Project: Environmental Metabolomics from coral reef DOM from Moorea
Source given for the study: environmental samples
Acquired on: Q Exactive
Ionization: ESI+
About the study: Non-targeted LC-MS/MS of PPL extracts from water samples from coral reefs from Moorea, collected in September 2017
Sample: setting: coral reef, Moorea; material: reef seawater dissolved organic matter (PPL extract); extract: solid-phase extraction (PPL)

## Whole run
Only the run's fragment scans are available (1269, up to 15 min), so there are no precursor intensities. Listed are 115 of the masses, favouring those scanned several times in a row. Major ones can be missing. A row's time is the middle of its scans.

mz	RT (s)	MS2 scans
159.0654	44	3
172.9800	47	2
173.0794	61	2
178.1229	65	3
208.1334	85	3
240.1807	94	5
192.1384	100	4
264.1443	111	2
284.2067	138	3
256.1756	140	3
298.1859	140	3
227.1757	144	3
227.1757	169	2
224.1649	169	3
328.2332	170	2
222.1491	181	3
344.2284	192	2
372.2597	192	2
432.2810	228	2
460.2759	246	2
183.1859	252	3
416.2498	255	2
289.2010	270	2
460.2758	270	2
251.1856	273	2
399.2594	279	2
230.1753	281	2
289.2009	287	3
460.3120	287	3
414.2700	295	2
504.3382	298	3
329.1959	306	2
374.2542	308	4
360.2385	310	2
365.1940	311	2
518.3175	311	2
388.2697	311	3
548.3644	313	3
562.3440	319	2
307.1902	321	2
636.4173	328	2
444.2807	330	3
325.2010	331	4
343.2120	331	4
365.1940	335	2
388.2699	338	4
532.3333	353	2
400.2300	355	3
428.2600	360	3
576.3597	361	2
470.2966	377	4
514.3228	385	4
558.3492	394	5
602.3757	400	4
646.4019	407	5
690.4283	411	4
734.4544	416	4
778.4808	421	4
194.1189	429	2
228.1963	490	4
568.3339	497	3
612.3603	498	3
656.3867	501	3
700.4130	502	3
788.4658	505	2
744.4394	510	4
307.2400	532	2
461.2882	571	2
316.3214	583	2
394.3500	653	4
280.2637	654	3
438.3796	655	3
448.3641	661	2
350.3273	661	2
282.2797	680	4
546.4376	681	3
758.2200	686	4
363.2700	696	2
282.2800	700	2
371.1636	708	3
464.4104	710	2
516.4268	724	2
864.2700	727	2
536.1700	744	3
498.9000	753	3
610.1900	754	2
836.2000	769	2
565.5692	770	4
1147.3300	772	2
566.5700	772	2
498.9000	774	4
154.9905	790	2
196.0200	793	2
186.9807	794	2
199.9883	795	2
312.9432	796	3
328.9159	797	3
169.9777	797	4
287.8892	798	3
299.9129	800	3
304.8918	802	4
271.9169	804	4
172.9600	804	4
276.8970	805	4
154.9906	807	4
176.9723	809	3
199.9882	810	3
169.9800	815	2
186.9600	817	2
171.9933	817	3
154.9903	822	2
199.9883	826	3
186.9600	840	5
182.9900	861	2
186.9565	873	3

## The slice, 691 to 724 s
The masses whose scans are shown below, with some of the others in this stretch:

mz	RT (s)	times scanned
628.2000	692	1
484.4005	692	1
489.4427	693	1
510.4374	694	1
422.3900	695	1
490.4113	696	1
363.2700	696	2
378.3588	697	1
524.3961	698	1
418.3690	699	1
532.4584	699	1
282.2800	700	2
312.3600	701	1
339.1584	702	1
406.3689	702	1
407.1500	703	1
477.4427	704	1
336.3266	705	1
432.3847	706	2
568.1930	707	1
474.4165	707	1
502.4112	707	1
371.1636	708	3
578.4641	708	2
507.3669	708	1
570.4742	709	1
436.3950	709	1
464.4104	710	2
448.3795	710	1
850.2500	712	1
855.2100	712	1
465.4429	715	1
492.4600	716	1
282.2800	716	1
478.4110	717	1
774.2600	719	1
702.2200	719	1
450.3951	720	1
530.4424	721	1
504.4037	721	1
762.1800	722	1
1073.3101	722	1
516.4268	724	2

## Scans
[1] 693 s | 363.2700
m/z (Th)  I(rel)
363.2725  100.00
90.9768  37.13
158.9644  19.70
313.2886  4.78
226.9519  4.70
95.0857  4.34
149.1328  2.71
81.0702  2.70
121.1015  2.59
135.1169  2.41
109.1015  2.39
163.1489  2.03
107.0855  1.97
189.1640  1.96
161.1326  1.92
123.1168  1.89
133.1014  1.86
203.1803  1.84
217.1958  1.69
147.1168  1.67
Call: Small ions: 163.1489 C12H19+, 161.1326 C12H17+, 149.1328 C11H17+, 135.1169 C10H15+, 133.1014 C10H13+, 123.1168 C9H15+, 121.1015 C9H13+, 109.1015 C8H13+, 107.0855 C8H11+, 95.0857 C7H11+, 81.0702 C6H9+. No confident formula. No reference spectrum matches.

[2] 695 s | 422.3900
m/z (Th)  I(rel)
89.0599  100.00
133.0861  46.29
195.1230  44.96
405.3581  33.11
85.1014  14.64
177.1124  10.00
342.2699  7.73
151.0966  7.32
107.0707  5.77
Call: Small ions: 133.0861 C6H13O3+, 107.0707 C4H11O3+, 89.0599 C4H9O2+, 85.1014 C6H13+. Often a marker: 133.0861 (polyethylene glycol unit), 89.0599 (polyethylene glycol unit); isomers are possible. No confident formula. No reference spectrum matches.

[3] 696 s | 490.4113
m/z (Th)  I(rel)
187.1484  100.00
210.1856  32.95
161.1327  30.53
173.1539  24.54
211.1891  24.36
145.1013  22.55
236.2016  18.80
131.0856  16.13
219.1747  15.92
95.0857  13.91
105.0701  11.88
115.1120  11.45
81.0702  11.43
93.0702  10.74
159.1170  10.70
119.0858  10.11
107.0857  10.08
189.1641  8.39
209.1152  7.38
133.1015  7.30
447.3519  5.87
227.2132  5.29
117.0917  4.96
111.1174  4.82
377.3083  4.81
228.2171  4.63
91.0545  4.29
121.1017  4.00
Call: Tentative formulas, best first: C27H56NO6+, score 0.73. The first would be C27H52O6 as [M+NH4]+. If C27H56NO6+: fragments: 236.2016 C15H26NO+, 219.1747 C15H23O+, 210.1856 C13H24NO+, 189.1641 C14H21+, 187.1484 C14H19+, 173.1539 C10H21O2+, 161.1327 C12H17+, 159.1170 C12H15+, 145.1013 C11H13+, 133.1015 C10H13+, 131.0856 C10H11+, 121.1017 C9H13+, 119.0858 C9H11+, 117.0917 C6H13O2+, 115.1120 C7H15O+, 111.1174 C8H15+, 107.0857 C8H11+, 105.0701 C8H9+, 95.0857 C7H11+, 93.0702 C7H9+, 91.0545 C7H7+, 81.0702 C6H9+. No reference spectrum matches.

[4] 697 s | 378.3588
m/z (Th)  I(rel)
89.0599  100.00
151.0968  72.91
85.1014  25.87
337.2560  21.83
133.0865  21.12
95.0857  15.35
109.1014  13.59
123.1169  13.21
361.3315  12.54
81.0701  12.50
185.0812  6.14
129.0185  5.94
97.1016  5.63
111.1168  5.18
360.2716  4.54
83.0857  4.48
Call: C21H48NO4+; most likely C21H44O4 as [M+NH4]+. No structure assigned. Likely class: Organooxygen compounds.
Structure candidates for C21H44O4 [M+NH4]+, most likely first: 2-[2-(2-pentadecoxyethoxy)ethoxy]ethanol, CCCCCCCCCCCCCCCOCCOCCOCCO: 0.46; none of these: 0.54
Peak formulas, by exact mass: 81.0701 = C6H9+; 83.0857 = C6H11+; 85.1014 = C6H13+; 95.0857 = C7H11+; 97.1016 = C7H13+; 109.1014 = C8H13+; 111.1168 = C8H15+; 123.1169 = C9H15+; 151.0968 = C6H15O4+; 361.3315 = C21H45O4+

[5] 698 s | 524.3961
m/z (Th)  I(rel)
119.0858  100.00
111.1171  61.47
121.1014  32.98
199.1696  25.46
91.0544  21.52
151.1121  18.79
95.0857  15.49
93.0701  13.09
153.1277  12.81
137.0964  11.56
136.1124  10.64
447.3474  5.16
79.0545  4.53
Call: Tentative formulas, best first: C30H54NO6+, score 0.77. If C30H54NO6+: assigned product ions: 447.3474 C28H47O4+, 199.1696 C12H23O2+, 153.1277 C10H17O+, 151.1121 C10H15O+, 137.0964 C9H13O+, 121.1014 C9H13+, 119.0858 C9H11+, 111.1171 C8H15+, 95.0857 C7H11+, 93.0701 C7H9+, 91.0544 C7H7+, 79.0545 C6H7+. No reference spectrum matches.

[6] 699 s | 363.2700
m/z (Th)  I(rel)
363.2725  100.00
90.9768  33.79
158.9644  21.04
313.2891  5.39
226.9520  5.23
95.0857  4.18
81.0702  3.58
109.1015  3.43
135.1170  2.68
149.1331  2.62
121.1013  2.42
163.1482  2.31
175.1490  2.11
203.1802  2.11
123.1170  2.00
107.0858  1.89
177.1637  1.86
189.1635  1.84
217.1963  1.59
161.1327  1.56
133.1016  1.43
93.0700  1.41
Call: Small ions: 163.1482 C12H19+, 149.1331 C11H17+, 135.1170 C10H15+, 123.1170 C9H15+, 121.1013 C9H13+, 109.1015 C8H13+, 107.0858 C8H11+, 95.0857 C7H11+, 81.0702 C6H9+. No confident formula. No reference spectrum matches.

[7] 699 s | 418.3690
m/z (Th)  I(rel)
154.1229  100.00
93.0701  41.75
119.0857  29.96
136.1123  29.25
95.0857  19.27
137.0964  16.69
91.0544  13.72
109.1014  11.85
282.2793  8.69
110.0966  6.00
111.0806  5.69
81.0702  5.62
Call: Ion formula probably C27H48NO2+.
Peak formulas, by exact mass: 81.0702 = C6H9+; 91.0544 = C7H7+; 93.0701 = C7H9+; 95.0857 = C7H11+; 109.1014 = C8H13+; 110.0966 = C7H12N+; 111.0806 = C7H11O+; 119.0857 = C9H11+; 136.1123 = C9H14N+; 137.0964 = C9H13O+; 154.1229 = C9H16NO+; 282.2793 = C18H36NO+

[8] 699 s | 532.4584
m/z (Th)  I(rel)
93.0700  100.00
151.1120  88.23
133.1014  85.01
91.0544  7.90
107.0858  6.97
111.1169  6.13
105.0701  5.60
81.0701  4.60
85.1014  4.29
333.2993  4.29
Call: C30H62NO6+; most likely C30H58O6 as [M+NH4]+. No structure assigned.
Peak formulas, by exact mass: 81.0701 = C6H9+; 85.1014 = C6H13+; 91.0544 = C7H7+; 93.0700 = C7H9+; 105.0701 = C8H9+; 107.0858 = C8H11+; 111.1169 = C8H15+; 133.1014 = C10H13+; 151.1120 = C10H15O+; 333.2993 = C19H41O4+

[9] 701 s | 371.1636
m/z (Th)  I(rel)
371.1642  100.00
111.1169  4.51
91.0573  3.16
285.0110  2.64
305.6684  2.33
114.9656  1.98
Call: Reads as siloxane background ion. This scan alone may not settle the call.

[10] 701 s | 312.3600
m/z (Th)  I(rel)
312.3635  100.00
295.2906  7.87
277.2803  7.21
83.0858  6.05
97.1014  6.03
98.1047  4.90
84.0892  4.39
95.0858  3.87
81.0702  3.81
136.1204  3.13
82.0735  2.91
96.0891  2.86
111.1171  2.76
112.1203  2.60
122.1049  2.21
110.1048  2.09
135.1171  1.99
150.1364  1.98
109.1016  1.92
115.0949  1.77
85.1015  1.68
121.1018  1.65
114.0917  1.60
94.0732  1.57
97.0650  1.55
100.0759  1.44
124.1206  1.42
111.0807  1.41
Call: Small ions: 111.1171 C8H15+, 111.0807 C7H11O+, 109.1016 C8H13+, 100.0759 C5H10NO+, 97.1014 C7H13+, 97.0650 C6H9O+, 95.0858 C7H11+, 85.1015 C6H13+, 83.0858 C6H11+, 81.0702 C6H9+. No confident formula. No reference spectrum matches.

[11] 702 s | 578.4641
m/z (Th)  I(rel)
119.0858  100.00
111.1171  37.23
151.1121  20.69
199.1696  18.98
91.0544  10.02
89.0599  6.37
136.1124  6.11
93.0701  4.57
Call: Tentative formulas, best first: C31H64NO8+, score 0.85. The first would be C31H60O8 as [M+NH4]+. If C31H64NO8+: peaks explained: 199.1696 C12H23O2+, 151.1121 C10H15O+, 119.0858 C9H11+, 111.1171 C8H15+, 93.0701 C7H9+, 91.0544 C7H7+. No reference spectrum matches.

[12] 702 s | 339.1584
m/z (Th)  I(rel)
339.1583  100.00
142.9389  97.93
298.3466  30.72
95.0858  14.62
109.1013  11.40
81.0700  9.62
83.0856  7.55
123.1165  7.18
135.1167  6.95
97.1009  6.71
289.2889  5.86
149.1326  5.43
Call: Small ions: 149.1326 C11H17+, 135.1167 C10H15+, 123.1165 C9H15+, 109.1013 C8H13+, 97.1009 C7H13+, 95.0858 C7H11+, 83.0856 C6H11+, 81.0700 C6H9+. No confident formula. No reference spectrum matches.

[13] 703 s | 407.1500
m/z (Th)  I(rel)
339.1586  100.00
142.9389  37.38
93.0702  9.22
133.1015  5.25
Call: Small ions: 133.1015 C10H13+, 93.0702 C7H9+. No confident formula. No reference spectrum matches.

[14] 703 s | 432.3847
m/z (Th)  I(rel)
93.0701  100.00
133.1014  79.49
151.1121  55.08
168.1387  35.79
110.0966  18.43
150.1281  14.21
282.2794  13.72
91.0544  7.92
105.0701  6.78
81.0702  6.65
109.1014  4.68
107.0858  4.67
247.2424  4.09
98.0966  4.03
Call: C28H50NO2+; most likely C28H49NO2 as [M+H]+. No structure assigned.
Peak formulas, by exact mass: 81.0702 = C6H9+; 91.0544 = C7H7+; 93.0701 = C7H9+; 98.0966 = C6H12N+; 105.0701 = C8H9+; 107.0858 = C8H11+; 109.1014 = C8H13+; 110.0966 = C7H12N+; 133.1014 = C10H13+; 150.1281 = C10H16N+; 151.1121 = C10H15O+; 168.1387 = C10H18NO+; 247.2424 = C18H31+; 282.2794 = C18H36NO+

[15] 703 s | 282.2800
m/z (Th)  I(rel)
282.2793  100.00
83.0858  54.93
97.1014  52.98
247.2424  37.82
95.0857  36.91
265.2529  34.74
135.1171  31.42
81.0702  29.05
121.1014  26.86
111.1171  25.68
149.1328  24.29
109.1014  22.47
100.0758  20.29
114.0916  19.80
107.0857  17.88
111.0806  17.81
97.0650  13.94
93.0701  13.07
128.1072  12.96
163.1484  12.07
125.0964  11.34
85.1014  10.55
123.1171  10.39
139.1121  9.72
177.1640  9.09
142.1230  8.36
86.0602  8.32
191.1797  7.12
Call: Tentatively the lipid FA 18:1 amide (C18H35NO, [M+H]+).
Peak formulas, by exact mass: 81.0702 = C6H9+; 83.0858 = C6H11+; 85.1014 = C6H13+; 86.0602 = C4H8NO+; 93.0701 = C7H9+; 95.0857 = C7H11+; 97.0650 = C6H9O+; 97.1014 = C7H13+; 100.0758 = C5H10NO+; 107.0857 = C8H11+; 109.1014 = C8H13+; 111.0806 = C7H11O+; 111.1171 = C8H15+; 114.0916 = C6H12NO+; 121.1014 = C9H13+; 123.1171 = C9H15+; 125.0964 = C8H13O+; 128.1072 = C7H14NO+; 135.1171 = C10H15+; 139.1121 = C9H15O+; 142.1230 = C8H16NO+; 149.1328 = C11H17+; 247.2424 = C18H31+; 265.2529 = C18H33O+; 282.2793 = C18H36NO+ (precursor)

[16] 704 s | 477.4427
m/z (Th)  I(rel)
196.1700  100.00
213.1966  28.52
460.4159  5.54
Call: Ion formula probably C30H57N2O2+.
Peak formulas, by exact mass: 196.1700 = C12H22NO+; 213.1966 = C12H25N2O+; 460.4159 = C30H54NO2+

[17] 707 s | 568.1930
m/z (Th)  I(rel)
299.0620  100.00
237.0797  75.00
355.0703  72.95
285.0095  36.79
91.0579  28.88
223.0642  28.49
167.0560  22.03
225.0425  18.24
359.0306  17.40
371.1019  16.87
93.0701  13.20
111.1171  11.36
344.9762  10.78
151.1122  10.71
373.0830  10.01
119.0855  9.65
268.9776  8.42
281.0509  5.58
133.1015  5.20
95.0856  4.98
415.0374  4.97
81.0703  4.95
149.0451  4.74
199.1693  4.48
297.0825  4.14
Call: Reads as siloxane background ion.

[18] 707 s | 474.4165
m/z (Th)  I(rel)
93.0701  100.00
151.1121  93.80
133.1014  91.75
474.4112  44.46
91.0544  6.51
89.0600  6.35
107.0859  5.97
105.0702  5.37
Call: Ion formula probably C27H56NO5+. Another ion of the same compound would help confirm this.
Peak formulas, by exact mass: 91.0544 = C7H7+; 93.0701 = C7H9+; 105.0702 = C8H9+; 107.0859 = C8H11+; 133.1014 = C10H13+; 151.1121 = C10H15O+; 474.4112 = C27H56NO5+ (precursor)

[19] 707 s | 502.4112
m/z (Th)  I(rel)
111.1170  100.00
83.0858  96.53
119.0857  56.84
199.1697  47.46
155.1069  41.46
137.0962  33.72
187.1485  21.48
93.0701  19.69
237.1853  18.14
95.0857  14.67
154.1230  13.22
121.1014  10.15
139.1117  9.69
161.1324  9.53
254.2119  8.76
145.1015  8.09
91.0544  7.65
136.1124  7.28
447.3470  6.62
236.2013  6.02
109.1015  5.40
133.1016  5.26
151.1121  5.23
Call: Ion formula probably C28H56NO6+. Another ion of the same compound would help confirm this.
Peak formulas, by exact mass: 83.0858 = C6H11+; 91.0544 = C7H7+; 93.0701 = C7H9+; 95.0857 = C7H11+; 109.1015 = C8H13+; 111.1170 = C8H15+; 119.0857 = C9H11+; 121.1014 = C9H13+; 133.1016 = C10H13+; 136.1124 = C9H14N+; 137.0962 = C9H13O+; 139.1117 = C9H15O+; 145.1015 = C11H13+; 151.1121 = C10H15O+; 154.1230 = C9H16NO+; 155.1069 = C9H15O2+; 161.1324 = C12H17+; 187.1485 = C14H19+; 199.1697 = C12H23O2+; 236.2013 = C15H26NO+; 237.1853 = C15H25O2+; 254.2119 = C15H28NO2+

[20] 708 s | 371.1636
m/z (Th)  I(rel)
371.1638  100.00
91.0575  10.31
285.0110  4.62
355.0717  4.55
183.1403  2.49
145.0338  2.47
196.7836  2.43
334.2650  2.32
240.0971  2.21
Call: Reads as siloxane background ion. This scan alone may not settle the call.

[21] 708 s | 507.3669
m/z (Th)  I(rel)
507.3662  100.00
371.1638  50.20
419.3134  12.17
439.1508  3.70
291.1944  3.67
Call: Ion formula probably C28H52NaO6+. Another ion of the same compound would help confirm this.

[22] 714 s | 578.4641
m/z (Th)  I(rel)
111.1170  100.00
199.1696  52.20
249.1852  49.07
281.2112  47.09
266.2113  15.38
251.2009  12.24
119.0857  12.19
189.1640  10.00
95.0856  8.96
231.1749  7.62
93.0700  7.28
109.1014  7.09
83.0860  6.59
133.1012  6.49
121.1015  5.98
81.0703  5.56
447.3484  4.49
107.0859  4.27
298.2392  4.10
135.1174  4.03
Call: Tentative formulas, best first: C31H64NO8+, score 0.73. The first would be C31H60O8 as [M+NH4]+. If C31H64NO8+: peaks explained: 447.3484 C28H47O4+, 298.2392 C17H32NO3+, 281.2112 C17H29O3+, 266.2113 C16H28NO2+, 251.2009 C16H27O2+, 249.1852 C16H25O2+, 231.1749 C16H23O+, 199.1696 C12H23O2+, 189.1640 C14H21+, 135.1174 C10H15+, 133.1012 C10H13+, 121.1015 C9H13+, 119.0857 C9H11+, 111.1170 C8H15+, 109.1014 C8H13+, 107.0859 C8H11+, 95.0856 C7H11+, 93.0700 C7H9+, 83.0860 C6H11+, 81.0703 C6H9+. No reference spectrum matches.

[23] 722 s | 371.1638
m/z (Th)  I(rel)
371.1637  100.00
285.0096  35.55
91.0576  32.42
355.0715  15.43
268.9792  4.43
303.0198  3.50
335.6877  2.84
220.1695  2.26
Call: Reads as siloxane background ion.

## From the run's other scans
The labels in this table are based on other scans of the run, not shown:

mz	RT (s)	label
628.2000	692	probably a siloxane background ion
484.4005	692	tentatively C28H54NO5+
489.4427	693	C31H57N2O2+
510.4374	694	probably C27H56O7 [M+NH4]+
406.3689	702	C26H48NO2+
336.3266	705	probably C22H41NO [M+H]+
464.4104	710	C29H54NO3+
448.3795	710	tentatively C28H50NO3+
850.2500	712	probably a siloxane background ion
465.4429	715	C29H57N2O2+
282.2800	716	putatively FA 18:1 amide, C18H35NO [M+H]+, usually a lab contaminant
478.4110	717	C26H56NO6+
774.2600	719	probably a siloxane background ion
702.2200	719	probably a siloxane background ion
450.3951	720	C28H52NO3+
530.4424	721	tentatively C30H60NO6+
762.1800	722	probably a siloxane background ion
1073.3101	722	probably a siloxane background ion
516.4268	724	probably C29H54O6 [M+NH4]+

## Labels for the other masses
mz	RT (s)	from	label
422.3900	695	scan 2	not assigned
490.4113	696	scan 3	not assigned
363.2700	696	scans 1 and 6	not assigned
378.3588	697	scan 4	probably C21H44O4 [M+NH4]+
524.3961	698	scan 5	not assigned
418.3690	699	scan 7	tentatively C27H48NO2+
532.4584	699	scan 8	probably C30H58O6 [M+NH4]+
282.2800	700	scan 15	tentatively FA 18:1 amide, C18H35NO [M+H]+, usually a lab contaminant
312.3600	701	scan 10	not assigned
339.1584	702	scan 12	not assigned
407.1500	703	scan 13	not assigned
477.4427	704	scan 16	tentatively C30H57N2O2+
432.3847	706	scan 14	probably C28H49NO2 [M+H]+
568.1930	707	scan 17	probably a siloxane background ion
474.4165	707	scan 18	tentatively C27H56NO5+
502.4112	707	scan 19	tentatively C28H56NO6+
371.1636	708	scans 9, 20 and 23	probably a siloxane background ion
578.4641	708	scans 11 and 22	not assigned
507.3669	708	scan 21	tentatively C28H52NaO6+
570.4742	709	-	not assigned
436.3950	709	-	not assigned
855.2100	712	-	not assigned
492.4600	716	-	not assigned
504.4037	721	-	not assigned